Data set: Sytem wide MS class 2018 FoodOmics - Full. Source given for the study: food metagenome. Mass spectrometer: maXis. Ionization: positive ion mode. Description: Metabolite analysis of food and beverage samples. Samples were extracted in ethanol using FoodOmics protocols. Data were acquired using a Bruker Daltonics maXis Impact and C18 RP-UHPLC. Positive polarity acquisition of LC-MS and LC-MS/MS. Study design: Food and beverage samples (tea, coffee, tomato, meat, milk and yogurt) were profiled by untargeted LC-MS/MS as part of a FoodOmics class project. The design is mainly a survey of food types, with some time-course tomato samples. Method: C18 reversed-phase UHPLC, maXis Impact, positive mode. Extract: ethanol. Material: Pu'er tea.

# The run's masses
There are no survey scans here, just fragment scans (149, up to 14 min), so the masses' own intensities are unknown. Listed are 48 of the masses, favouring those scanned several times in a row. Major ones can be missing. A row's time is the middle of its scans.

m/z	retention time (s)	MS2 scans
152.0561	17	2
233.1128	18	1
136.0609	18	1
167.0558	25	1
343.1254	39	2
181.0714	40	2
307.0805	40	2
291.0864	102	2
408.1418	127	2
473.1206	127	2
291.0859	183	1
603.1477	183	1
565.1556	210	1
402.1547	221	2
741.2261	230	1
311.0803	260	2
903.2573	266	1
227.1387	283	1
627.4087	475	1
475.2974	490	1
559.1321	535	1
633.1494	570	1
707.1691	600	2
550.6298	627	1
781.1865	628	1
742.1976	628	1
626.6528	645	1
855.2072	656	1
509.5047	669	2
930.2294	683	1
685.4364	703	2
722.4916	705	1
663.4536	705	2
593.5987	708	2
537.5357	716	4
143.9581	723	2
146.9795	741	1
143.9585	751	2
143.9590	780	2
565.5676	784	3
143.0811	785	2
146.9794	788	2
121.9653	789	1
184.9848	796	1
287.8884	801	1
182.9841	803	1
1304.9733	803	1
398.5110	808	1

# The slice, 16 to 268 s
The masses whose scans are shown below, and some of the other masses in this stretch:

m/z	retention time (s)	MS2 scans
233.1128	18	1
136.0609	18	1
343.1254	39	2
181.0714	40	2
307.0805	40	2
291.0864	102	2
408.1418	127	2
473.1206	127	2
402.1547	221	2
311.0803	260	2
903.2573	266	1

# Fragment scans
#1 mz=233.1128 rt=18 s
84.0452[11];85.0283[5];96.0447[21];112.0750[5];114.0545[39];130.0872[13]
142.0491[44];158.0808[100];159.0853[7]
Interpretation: Ion C9H17N2O5+, likely [M+H]+ of C9H16N2O5; structure open. (p = 0.97).
Fragment ions: 158.0808 C7H12NO3+ loss of C2H5NO2; 142.0491 C6H8NO3+ loss of C3H9NO2; 130.0872 C6H12NO2+; 114.0545 C5H8NO2+; 112.0750 C6H10NO+; 96.0447 C5H6NO+; 85.0283 C4H5O2+; 84.0452 C4H6NO+

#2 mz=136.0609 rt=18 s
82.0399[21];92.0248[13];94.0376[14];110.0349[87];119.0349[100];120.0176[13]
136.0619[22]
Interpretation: The ion is C5H6N5+. (p = 1.00).
Fragment ions: 136.0619 C5H6N5+ (precursor); 119.0349 C5H3N4+ loss of NH3; 92.0248 C4H2N3+ loss of CH4N2; 82.0399 C3H4N3+ loss of C2H2N2

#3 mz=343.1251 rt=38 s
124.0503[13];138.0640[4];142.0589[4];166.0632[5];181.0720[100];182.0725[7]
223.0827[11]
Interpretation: Ion C13H19N4O7+, likely [M+H]+ of C13H18N4O7; structure open. (p = 0.97).
Candidates for C13H18N4O7 [M+H]+, with the chance of each: Cn1c(=O)c2c(ncn2C2OC(CO)C(O)C(O)C2O)n(C)c1=O: 9%; Cn1c(=O)c2ncn(C3OC(C(O)CO)C(O)C3O)c2n(C)c1=O: 5%; Cn1cnc2c1c(=O)n(C1OC(CO)C(O)C(O)C1O)c(=O)n2C (in silico): 4%; something else: 82%
Fragment ions: 223.0827 C9H11N4O3+; 181.0720 C7H9N4O2+; 124.0503 C5H6N3O+

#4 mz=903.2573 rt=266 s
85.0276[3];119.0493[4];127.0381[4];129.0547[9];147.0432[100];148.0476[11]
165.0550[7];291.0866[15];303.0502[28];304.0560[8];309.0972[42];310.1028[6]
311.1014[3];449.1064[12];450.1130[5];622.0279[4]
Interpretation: Ion C42H47O22+, likely [M+H]+ of C42H46O22; structure open. (p = 0.99).
Candidates for C42H46O22 [M+H]+, with the chance of each: CC1OC(Oc2cc(O)c3c(=O)c(OC4OC(COC(=O)C=Cc5ccc(O)cc5)C(O)C(O)C4OC4OC(C)C(O)C(O)C4O)c(-c4ccc(O)c(O)c4)oc3c2)C(O)C(O)C1O: 19%; CC1OC(OCC2OC(Oc3c(-c4ccc(O)c(O)c4)oc4cc(OC5OC(C)C(O)C(O)C5O)cc(O)c4c3=O)C(O)C(O)C2OC(=O)C=Cc2ccc(O)cc2)C(O)C(O)C1O: 8%; Sarmenoside II, CC1OC(Oc2cc(O)c3c(=O)c(OC4OC(C)C(O)C(O)C4OC4OC(COC(=O)C=Cc5ccc(O)cc5)C(O)C(O)C4O)c(-c4ccc(O)c(O)c4)oc3c2)C(O)C(O)C1O: 5%; CC1OC(OCC2OC(Oc3c(-c4ccc(O)c(O)c4)oc4cc(OC5OC(C)C(O)C(O)C5O)cc(O)c4c3=O)C(OC(=O)C=Cc3ccc(O)cc3)C(O)C2O)C(O)C(O)C1O (in silico): 4%; something else: 64%
Fragment ions: 449.1064 C21H21O11+; 309.0972 C15H17O7+; 303.0502 C15H11O7+; 291.0866 C15H15O6+; 165.0550 C9H9O3+; 147.0432 C9H7O2+; 129.0547 C6H9O3+

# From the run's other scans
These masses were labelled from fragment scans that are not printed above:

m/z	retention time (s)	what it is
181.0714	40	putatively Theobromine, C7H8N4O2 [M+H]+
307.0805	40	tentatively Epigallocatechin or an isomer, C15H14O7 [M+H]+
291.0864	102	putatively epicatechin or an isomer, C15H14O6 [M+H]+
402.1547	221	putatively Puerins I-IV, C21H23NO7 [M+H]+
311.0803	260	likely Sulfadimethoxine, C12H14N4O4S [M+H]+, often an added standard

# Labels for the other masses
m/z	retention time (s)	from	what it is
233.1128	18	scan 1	probably C9H16N2O5 [M+H]+
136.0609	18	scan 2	C5H6N5+
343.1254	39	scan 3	probably C13H18N4O7 [M+H]+
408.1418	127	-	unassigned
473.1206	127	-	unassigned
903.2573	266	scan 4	probably C42H46O22 [M+H]+